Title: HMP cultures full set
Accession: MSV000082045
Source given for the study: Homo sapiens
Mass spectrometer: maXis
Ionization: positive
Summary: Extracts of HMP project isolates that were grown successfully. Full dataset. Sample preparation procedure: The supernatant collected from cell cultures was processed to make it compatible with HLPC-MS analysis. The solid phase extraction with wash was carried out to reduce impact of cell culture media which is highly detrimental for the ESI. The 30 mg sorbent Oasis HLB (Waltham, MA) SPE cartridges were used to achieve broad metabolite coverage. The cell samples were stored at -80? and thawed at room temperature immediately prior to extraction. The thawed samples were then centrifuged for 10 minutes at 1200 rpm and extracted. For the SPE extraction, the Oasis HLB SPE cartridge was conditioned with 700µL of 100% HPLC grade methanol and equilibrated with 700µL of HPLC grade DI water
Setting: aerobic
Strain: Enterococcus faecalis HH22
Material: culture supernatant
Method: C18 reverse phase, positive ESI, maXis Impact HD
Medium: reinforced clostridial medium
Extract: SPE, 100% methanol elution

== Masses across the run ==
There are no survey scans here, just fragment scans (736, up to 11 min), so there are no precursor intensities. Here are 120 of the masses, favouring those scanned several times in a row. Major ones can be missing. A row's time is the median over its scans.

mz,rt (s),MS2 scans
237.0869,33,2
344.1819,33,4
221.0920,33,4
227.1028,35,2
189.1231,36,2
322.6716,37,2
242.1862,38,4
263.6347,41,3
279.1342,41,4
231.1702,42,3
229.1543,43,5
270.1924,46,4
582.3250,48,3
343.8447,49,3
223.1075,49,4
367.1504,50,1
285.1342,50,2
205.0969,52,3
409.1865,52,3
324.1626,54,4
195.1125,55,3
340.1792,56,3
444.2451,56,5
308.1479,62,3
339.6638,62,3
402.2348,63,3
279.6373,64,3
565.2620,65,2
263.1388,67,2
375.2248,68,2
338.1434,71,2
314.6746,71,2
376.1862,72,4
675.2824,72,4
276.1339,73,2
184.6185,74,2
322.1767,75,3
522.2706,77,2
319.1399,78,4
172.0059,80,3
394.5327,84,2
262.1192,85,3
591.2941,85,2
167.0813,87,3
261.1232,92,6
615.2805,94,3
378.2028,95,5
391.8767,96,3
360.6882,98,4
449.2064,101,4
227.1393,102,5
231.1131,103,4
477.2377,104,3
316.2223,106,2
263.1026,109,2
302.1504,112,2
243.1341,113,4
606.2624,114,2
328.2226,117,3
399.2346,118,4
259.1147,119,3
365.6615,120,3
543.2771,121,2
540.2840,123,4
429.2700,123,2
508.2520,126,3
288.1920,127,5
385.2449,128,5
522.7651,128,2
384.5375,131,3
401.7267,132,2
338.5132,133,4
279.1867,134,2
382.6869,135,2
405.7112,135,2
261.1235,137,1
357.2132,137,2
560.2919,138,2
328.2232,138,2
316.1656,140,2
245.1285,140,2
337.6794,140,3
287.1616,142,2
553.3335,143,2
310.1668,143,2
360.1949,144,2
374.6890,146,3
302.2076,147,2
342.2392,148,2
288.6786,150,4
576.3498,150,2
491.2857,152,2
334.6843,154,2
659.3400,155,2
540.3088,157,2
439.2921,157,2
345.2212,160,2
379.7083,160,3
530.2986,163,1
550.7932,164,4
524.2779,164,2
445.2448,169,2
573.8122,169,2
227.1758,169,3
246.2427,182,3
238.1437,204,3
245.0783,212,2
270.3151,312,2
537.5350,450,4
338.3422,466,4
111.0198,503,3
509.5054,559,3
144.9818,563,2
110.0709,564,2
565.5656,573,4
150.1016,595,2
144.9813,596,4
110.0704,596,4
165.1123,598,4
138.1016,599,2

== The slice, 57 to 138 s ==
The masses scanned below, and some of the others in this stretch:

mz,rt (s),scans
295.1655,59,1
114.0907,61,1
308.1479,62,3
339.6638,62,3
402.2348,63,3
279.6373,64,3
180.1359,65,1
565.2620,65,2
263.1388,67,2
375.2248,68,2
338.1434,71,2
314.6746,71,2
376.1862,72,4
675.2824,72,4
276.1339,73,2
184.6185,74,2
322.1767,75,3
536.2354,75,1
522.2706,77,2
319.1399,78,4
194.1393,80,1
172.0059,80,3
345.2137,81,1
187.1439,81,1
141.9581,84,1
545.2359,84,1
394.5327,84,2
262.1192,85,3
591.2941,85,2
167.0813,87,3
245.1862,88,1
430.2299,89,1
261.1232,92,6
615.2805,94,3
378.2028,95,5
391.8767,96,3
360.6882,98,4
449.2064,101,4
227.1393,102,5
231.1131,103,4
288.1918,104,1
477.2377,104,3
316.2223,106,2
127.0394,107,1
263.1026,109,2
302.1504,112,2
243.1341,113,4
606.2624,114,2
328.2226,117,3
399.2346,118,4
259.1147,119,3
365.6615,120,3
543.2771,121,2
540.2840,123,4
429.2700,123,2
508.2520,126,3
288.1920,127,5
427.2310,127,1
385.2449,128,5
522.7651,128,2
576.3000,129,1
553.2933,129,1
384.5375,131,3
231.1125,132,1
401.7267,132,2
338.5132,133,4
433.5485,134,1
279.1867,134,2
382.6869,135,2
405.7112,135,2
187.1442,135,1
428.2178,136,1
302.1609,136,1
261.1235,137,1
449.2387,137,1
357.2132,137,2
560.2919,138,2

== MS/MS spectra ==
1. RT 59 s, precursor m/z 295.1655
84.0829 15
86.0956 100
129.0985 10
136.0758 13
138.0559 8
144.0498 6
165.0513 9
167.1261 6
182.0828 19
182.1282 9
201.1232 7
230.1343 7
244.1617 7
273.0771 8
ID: Ion C15H23N2O4+, likely [M+H]+ of C15H22N2O4; structure open. Class: Carboxylic acids and derivatives.
Peak assignments:
m/z 201.1232 C9H17N2O3+ (loss of C6H6O)
m/z 182.0828 C12H10N2+•
m/z 136.0758 C8H10NO+ (loss of C7H13NO3)
m/z 86.0956 C5H12N+
Ranked candidates for C15H22N2O4 [M+H]+:
0.18 H-Leu-Tyr-OH, CC(C)CC(N)C(=O)NC(Cc1ccc(O)cc1)C(=O)O
0.16 Ile-Tyr, CCC(C)C(N)C(=O)NC(Cc1ccc(O)cc1)C(=O)O
0.66 none of these

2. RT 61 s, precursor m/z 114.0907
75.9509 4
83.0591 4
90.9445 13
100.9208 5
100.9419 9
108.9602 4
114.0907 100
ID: Ion formula C6H12NO+; adduct and structure open. This scan alone may not settle the call.

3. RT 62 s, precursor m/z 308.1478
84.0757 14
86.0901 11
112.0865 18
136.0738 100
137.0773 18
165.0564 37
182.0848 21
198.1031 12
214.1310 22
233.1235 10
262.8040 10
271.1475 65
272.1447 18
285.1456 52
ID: Ion formula C16H22NO5+; adduct and structure open. This scan alone may not settle the call. Some main peaks are unassigned, so the spectrum may be mixed.

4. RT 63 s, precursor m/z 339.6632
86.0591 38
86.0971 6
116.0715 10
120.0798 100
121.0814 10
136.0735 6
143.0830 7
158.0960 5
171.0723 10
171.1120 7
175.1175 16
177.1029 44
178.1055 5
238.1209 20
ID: Low-mass fragments fit 116.0715 C5H10NO2+, 86.0971 C5H12N+, 86.0591 C4H8NO+.

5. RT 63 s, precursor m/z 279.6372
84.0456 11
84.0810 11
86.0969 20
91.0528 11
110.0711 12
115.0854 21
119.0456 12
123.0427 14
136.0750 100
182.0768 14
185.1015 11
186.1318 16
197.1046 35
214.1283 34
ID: Unknown.

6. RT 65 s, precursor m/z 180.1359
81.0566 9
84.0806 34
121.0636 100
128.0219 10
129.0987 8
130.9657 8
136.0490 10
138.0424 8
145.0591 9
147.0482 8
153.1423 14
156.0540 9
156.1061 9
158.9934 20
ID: Low-mass fragments fit 84.0806 C5H10N+. Often a marker: 84.0806 (lysine or pipecolate immonium); isomers are possible.

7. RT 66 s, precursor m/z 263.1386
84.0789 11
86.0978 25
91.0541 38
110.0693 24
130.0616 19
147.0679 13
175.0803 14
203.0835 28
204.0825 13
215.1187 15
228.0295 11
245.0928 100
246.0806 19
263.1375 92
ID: Best ion formula, uncertain: C14H19N2O3+.

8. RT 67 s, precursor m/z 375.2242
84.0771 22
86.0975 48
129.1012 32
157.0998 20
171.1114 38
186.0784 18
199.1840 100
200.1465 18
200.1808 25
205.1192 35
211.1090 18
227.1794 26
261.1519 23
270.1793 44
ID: Best ion formula, uncertain: C16H31N4O6+. This scan alone may not settle the call.

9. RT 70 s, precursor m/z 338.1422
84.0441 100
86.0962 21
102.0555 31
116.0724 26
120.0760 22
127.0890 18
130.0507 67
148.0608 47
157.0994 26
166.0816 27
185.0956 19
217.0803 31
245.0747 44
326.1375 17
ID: Low-mass fragments fit 102.0555 C4H8NO2+, 86.0962 C5H12N+, 84.0441 C4H6NO+. Often a marker: 86.0962 (leucine or isoleucine immonium), 84.0441 (glutamate or glutamine fragment); isomers are possible.

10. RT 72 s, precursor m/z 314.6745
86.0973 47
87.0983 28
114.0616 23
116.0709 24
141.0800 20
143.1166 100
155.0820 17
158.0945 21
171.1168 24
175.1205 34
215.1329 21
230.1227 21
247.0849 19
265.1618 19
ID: Low-mass fragments fit 86.0973 C5H12N+. Often a marker: 86.0973 (leucine or isoleucine immonium); isomers are possible.

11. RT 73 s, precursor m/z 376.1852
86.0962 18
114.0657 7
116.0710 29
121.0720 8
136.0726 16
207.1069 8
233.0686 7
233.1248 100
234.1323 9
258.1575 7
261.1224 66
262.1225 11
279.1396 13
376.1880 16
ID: Tentatively Pro-Tyr-Pro, O=C(NC(Cc1ccc(O)cc1)C(=O)N1CCCC1C(=O)O)C1CCCN1 or a related isomer (C19H25N3O5, [M+H]+).
Peak assignments:
m/z 376.1880 C19H26N3O5+ precursor
m/z 262.1225 C18H16NO+
m/z 261.1224 C14H17N2O3+ (loss of C5H9NO2)
m/z 258.1575 C15H20N3O+ (loss of C4H6O4)
m/z 234.1323 C10H20NO5+ (loss of C9H6N2)
m/z 116.0710 C5H10NO2+
m/z 114.0657 C4H8N3O+
m/z 86.0962 C5H12N+

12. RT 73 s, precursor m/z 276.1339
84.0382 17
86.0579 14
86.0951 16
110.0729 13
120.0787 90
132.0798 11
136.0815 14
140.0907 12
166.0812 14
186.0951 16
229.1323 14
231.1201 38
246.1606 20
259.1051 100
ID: Ion C14H18N3O3+, likely [M+H]+ of C14H17N3O3; structure open.
Peak assignments:
m/z 259.1051 C14H15N2O3+ (loss of NH3)
m/z 132.0798 C9H10N+ (loss of C5H8N2O3)
m/z 86.0951 C5H12N+ (loss of C9H6N2O3)

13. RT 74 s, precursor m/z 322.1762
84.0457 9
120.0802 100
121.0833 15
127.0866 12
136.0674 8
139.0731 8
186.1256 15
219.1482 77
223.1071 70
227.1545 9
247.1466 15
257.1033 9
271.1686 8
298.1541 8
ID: Likely Val-Phe-Gly, CC(C)C(N)C(=O)NC(Cc1ccccc1)C(=O)NCC(=O)O or a close isomer (C16H23N3O4, [M+H]+).
Peak assignments:
m/z 227.1545 C15H19N2+ (loss of CH5NO4)
m/z 223.1071 C11H15N2O3+ (loss of C5H9NO)
m/z 219.1482 C13H19N2O+ (loss of C3H5NO3)
m/z 127.0866 C6H11N2O+ (loss of C10H13NO3)

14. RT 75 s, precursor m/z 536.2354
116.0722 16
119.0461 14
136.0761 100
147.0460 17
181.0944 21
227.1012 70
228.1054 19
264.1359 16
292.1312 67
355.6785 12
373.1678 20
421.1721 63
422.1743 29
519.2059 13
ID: Best ion formula, uncertain: C24H34N5O9+.
Peak assignments:
m/z 519.2059 C24H31N4O9+ (loss of NH3)
m/z 421.1721 C19H25N4O7+ (loss of C5H9NO2)
m/z 373.1678 C15H25N4O7+ (loss of C9H9NO2)
m/z 292.1312 C19H18NO2+
m/z 227.1012 C10H15N2O4+
m/z 136.0761 C8H10NO+
Ranked candidates for C24H33N5O9 [M+H]+:
0.06 CC(NC(=O)C(CC(=O)O)NC(=O)C(N)Cc1ccc(O)cc1)C(=O)NC(C)C(=O)N1CCCC1C(=O)O
0.04 NC(=O)CCC(NC(=O)C(N)Cc1ccc(O)cc1)C(=O)NC(CCC(=O)O)C(=O)N1CCCC1C(=O)O (in silico)
0.90 none of these

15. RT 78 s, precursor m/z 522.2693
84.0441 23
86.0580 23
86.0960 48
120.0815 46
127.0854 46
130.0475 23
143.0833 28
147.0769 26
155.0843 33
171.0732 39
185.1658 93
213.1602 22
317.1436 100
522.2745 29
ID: Low-mass fragments fit 86.0960 C5H12N+, 84.0441 C4H6NO+. Often a marker: 86.0960 (leucine or isoleucine immonium), 84.0441 (glutamate or glutamine fragment); isomers are possible.

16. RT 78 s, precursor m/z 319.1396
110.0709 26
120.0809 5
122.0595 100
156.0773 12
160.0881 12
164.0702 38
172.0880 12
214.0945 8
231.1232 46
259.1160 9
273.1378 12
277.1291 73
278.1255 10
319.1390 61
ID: Ion C15H19N4O4+, likely [M+H]+ of C15H18N4O4; structure open. Class: Carboxylic acids and derivatives.
Peak assignments:
m/z 319.1390 C15H19N4O4+ precursor
m/z 278.1255 C14H18N2O4+•
m/z 277.1291 C13H17N4O3+ (loss of C2H2O)
m/z 231.1232 C12H15N4O+ (loss of C3H4O3)
m/z 172.0880 C12H12O+•
m/z 164.0702 C9H10NO2+ (loss of C6H9N3O2)
m/z 160.0881 C11H12O+•
m/z 122.0595 C7H8NO+ (loss of C8H11N3O3)
m/z 110.0709 C5H8N3+
Ranked candidates for C15H18N4O4 [M+H]+:
0.17 CC(=O)c1cccn1CCC(=O)NC(Cc1cnc[nH]1)C(=O)O (in silico)
0.83 none of these

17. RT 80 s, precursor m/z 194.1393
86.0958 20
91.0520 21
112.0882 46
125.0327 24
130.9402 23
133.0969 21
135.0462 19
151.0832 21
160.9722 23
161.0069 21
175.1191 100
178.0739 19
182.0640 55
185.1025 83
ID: Best ion formula, uncertain: C8H20NO4+. This scan alone may not settle the call. Some main peaks are unassigned, so the spectrum may be mixed.

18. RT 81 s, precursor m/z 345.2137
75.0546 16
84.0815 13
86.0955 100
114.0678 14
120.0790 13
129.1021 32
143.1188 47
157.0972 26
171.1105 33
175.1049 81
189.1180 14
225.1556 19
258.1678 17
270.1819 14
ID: Best ion formula, uncertain: C15H29N4O5+. This scan alone may not settle the call.
Peak assignments:
m/z 225.1556 C7H21N4O4+ (loss of C8H8O)
m/z 157.0972 C7H13N2O2+ (loss of C8H16N2O3)
m/z 129.1021 C6H13N2O+
m/z 86.0955 C5H12N+
m/z 84.0815 C5H10N+
m/z 75.0546 C2H7N2O+

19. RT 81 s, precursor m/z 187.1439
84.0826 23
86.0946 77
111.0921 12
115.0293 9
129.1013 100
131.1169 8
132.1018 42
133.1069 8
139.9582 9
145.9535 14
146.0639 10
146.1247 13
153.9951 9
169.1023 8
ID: Ion C9H19N2O2+, likely [M+H]+ of C9H18N2O2; structure open. This scan alone may not settle the call.
Peak assignments:
m/z 132.1018 C6H14NO2+ (loss of C3H5N)
m/z 131.1169 C6H15N2O+ (loss of C3H4O)
m/z 129.1013 C6H13N2O+ (loss of C3H6O)
m/z 111.0921 C6H11N2+ (loss of C3H8O2)

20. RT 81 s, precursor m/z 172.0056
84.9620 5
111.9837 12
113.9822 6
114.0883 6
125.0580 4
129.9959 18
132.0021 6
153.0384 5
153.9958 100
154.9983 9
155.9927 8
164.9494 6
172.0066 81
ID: Ion C6H6NO3S+, likely [M+H]+ of C6H5NO3S; structure open. This scan alone may not settle the call.
Peak assignments:
m/z 172.0066 C6H6NO3S+ precursor
m/z 153.9958 C6H4NO2S+ (loss of H2O)
m/z 129.9959 C4H4NO2S+ (loss of C2H2O)
m/z 111.9837 C4H2NOS+ (loss of C2H4O2)
Ranked candidates for C6H5NO3S [M+H]+:
0.33 2-acetyl-1,3-thiazole-4-carboxylic acid, CC(=O)c1nc(C(=O)O)cs1
0.67 none of these

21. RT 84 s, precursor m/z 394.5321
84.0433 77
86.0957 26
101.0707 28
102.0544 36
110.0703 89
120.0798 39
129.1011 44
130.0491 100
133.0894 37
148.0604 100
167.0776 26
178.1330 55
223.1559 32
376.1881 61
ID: Low-mass fragments fit 130.0491 C5H8NO3+, 102.0544 C4H8NO2+, 101.0707 C4H9N2O+, 86.0957 C5H12N+. Often a marker: 86.0957 (leucine or isoleucine immonium); isomers are possible.

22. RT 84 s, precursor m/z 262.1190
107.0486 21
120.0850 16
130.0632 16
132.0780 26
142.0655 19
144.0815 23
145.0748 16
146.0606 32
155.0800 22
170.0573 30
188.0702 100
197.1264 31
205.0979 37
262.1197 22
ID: Tentatively Glycyl-tryptophan, NCC(=O)NC(Cc1c[nH]c2ccccc12)C(=O)O or a related isomer (C13H15N3O3, [M+H]+). Class: Carboxylic acids and derivatives.
Peak assignments:
m/z 262.1197 C13H16N3O3+ precursor
m/z 205.0979 C11H13N2O2+ (loss of C2H3NO)
m/z 188.0702 C11H10NO2+ (loss of C2H6N2O)
m/z 155.0800 C7H11N2O2+ (loss of C6H5NO)
m/z 146.0606 C9H8NO+ (loss of C4H8N2O2)
m/z 145.0748 C9H9N2+ (loss of C4H7NO3)
m/z 144.0815 C10H10N+ (loss of C3H6N2O3)
m/z 142.0655 C10H8N+ (loss of C3H8N2O3)
m/z 107.0486 C7H7O+ (loss of C6H9N3O2)

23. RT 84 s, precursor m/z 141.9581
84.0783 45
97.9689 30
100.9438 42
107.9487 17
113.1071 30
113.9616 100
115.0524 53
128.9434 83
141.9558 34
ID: Precursor loses CO2 to 97.9689.

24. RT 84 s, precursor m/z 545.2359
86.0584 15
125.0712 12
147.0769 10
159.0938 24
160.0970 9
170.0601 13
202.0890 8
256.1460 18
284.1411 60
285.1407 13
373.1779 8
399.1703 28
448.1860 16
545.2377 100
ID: Best ion formula, uncertain: C25H33N6O8+.
Peak assignments:
m/z 545.2377 C25H33N6O8+ precursor
m/z 399.1703 C23H21N5O2+•
m/z 373.1779 C23H23N3O2+•
m/z 285.1407 C8H21N4O7+
m/z 284.1411 C21H18N+
m/z 256.1460 C17H20O2+•
m/z 170.0601 C11H8NO+
m/z 147.0769 C5H11N2O3+
m/z 125.0712 C6H9N2O+
Ranked candidates for C25H32N6O8 [M+H]+:
0.05 NC(=O)CCC(NC(=O)C(CC(=O)O)NC(=O)C(Cc1c[nH]c2ccccc12)NC(=O)C1CCCN1)C(=O)O (in silico)
0.04 CC(=O)NC(C)C(=O)NC(CCC(N)=O)C(=O)NC(CC(=O)O)C(=O)NC(C=O)Cc1c[nH]c2ccccc12
0.03 NC(=O)CCC(NC(=O)C(Cc1c[nH]c2ccccc12)NC(=O)C1CCCN1C(=O)C(N)CC(=O)O)C(=O)O (in silico)
0.88 none of these

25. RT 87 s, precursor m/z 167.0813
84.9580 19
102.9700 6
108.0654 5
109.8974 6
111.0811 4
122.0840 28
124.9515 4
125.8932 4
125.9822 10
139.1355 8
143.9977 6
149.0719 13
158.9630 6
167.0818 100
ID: Best ion formula, uncertain: C8H11N2O2+. Possibly formed in the source.

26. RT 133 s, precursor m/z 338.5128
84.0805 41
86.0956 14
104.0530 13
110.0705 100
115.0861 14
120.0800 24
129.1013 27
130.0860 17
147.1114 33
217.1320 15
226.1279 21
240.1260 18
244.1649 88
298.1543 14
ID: Low-mass fragments fit 115.0861 C5H11N2O+, 86.0956 C5H12N+, 84.0805 C5H10N+. Often a marker: 84.0805 (lysine or pipecolate immonium); isomers are possible.

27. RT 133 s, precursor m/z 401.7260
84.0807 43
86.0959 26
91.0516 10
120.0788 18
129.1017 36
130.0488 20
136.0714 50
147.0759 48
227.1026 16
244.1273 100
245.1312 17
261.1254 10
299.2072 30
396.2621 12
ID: Low-mass fragments fit 86.0959 C5H12N+, 84.0807 C5H10N+. Often a marker: 86.0959 (leucine or isoleucine immonium), 84.0807 (lysine or pipecolate immonium); isomers are possible.

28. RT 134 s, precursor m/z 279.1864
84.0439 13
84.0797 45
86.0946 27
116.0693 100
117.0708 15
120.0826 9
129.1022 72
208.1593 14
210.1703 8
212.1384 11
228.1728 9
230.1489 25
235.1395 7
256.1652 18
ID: Best ion formula, uncertain: C19H23N2+. This scan alone may not settle the call. Some main peaks are unassigned, so the spectrum may be mixed.

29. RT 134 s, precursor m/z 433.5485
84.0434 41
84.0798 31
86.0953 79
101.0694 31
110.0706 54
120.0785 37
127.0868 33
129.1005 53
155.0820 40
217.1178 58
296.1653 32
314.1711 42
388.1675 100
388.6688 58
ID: Low-mass fragments fit 127.0868 C6H11N2O+, 101.0694 C4H9N2O+, 86.0953 C5H12N+, 84.0798 C5H10N+. Often a marker: 86.0953 (leucine or isoleucine immonium), 84.0798 (lysine or pipecolate immonium); isomers are possible.

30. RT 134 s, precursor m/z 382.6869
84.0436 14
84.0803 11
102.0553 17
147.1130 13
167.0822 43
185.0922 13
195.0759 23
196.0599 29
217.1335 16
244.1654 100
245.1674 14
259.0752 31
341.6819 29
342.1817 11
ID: Low-mass fragments fit 102.0553 C4H8NO2+, 84.0803 C5H10N+.

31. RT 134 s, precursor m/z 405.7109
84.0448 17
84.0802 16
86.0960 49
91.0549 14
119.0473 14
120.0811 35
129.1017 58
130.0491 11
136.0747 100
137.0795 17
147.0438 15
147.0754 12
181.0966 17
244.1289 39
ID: Low-mass fragments fit 147.0754 C5H11N2O3+, 130.0491 C5H8NO3+, 91.0549 C7H7+, 86.0960 C5H12N+, 84.0802 C5H10N+, 84.0448 C4H6NO+. Often a marker: 86.0960 (leucine or isoleucine immonium), 84.0802 (lysine or pipecolate immonium), 84.0448 (glutamate or glutamine fragment); isomers are possible.

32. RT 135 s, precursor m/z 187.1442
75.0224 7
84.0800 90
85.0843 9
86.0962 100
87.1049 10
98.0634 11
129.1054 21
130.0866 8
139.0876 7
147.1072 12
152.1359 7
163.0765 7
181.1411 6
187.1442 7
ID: Ion C9H19N2O2+, likely [M+H]+ of C9H18N2O2; structure open.
Peak assignments:
m/z 187.1442 C9H19N2O2+ precursor
m/z 130.0866 C6H12NO2+ (loss of C3H7N)
m/z 86.0962 C5H12N+ (loss of C4H7NO2)
m/z 84.0800 C5H10N+ (loss of C4H9NO2)

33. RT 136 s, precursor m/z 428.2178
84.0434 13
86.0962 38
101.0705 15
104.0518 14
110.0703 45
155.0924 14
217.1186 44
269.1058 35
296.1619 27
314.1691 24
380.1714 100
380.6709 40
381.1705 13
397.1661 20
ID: Low-mass fragments fit 101.0705 C4H9N2O+, 86.0962 C5H12N+. Often a marker: 86.0962 (leucine or isoleucine immonium); isomers are possible. Candidate ion formulas, none certain: C23H30N3O5+, score 0.35.

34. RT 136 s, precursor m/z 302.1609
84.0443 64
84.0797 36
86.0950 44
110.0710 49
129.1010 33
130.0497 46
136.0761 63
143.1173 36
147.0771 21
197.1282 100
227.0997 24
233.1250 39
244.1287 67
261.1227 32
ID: Low-mass fragments fit 136.0761 C8H10NO+, 130.0497 C5H8NO3+, 86.0950 C5H12N+, 84.0797 C5H10N+, 84.0443 C4H6NO+. Often a marker: 136.0761 (tyrosine immonium), 86.0950 (leucine or isoleucine immonium), 84.0797 (lysine or pipecolate immonium); isomers are possible.

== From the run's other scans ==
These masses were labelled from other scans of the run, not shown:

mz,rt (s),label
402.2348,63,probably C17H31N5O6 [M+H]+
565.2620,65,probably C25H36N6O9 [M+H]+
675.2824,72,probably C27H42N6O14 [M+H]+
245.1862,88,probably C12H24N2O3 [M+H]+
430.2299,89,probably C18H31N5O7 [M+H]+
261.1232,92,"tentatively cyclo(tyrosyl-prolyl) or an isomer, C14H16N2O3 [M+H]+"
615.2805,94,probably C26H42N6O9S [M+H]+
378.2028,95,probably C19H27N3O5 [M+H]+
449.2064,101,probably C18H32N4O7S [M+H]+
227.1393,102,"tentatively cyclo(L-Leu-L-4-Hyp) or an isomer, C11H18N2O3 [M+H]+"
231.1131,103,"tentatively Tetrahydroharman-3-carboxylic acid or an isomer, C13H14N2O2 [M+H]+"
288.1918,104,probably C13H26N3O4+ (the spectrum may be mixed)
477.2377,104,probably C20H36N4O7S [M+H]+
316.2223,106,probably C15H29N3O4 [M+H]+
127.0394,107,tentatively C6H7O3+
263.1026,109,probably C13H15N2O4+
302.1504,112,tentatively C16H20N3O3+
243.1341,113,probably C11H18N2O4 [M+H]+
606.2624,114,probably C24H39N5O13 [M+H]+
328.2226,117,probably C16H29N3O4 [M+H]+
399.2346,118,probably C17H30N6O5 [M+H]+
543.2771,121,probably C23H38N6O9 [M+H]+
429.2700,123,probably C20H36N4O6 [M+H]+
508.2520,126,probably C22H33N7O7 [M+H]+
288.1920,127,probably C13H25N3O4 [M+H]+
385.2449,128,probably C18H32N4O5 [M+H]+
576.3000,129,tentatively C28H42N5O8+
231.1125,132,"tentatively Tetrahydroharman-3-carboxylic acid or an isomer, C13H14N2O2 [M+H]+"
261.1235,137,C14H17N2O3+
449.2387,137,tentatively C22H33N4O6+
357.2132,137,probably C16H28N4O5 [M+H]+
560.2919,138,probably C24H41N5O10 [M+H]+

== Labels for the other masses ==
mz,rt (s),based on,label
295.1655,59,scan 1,probably C15H22N2O4 [M+H]+
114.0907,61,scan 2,probably C6H12NO+
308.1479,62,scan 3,probably C16H22NO5+ (the spectrum may be mixed)
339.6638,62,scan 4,not assigned
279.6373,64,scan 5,not assigned
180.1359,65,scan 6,not assigned
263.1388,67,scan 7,tentatively C14H19N2O3+
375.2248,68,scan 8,tentatively C16H31N4O6+
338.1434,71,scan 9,not assigned
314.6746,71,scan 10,not assigned
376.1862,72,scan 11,"tentatively Pro-Tyr-Pro or an isomer, C19H25N3O5 [M+H]+"
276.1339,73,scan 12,probably C14H17N3O3 [M+H]+
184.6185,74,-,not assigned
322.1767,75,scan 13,"likely Val-Phe-Gly or an isomer, C16H23N3O4 [M+H]+"
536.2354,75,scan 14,tentatively C24H34N5O9+
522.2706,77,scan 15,not assigned
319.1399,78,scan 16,probably C15H18N4O4 [M+H]+
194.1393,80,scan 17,tentatively C8H20NO4+ (the spectrum may be mixed)
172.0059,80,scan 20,probably C6H5NO3S [M+H]+
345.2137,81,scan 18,tentatively C15H29N4O5+
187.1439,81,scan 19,probably C9H18N2O2 [M+H]+
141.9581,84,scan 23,not assigned
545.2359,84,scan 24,tentatively C25H33N6O8+
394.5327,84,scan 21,not assigned
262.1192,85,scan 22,"tentatively Glycyl-tryptophan or an isomer, C13H15N3O3 [M+H]+"
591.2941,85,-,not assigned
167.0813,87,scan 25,tentatively C8H11N2O2+
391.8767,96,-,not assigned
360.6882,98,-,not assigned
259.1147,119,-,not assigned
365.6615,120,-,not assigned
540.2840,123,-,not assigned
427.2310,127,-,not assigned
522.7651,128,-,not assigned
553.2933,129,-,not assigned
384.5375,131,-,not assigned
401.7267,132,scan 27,not assigned
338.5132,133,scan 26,not assigned
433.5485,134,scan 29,not assigned
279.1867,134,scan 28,tentatively C19H23N2+ (the spectrum may be mixed)
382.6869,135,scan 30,not assigned
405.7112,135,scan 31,not assigned
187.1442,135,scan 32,probably C9H18N2O2 [M+H]+
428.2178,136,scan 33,not assigned
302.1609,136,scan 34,not assigned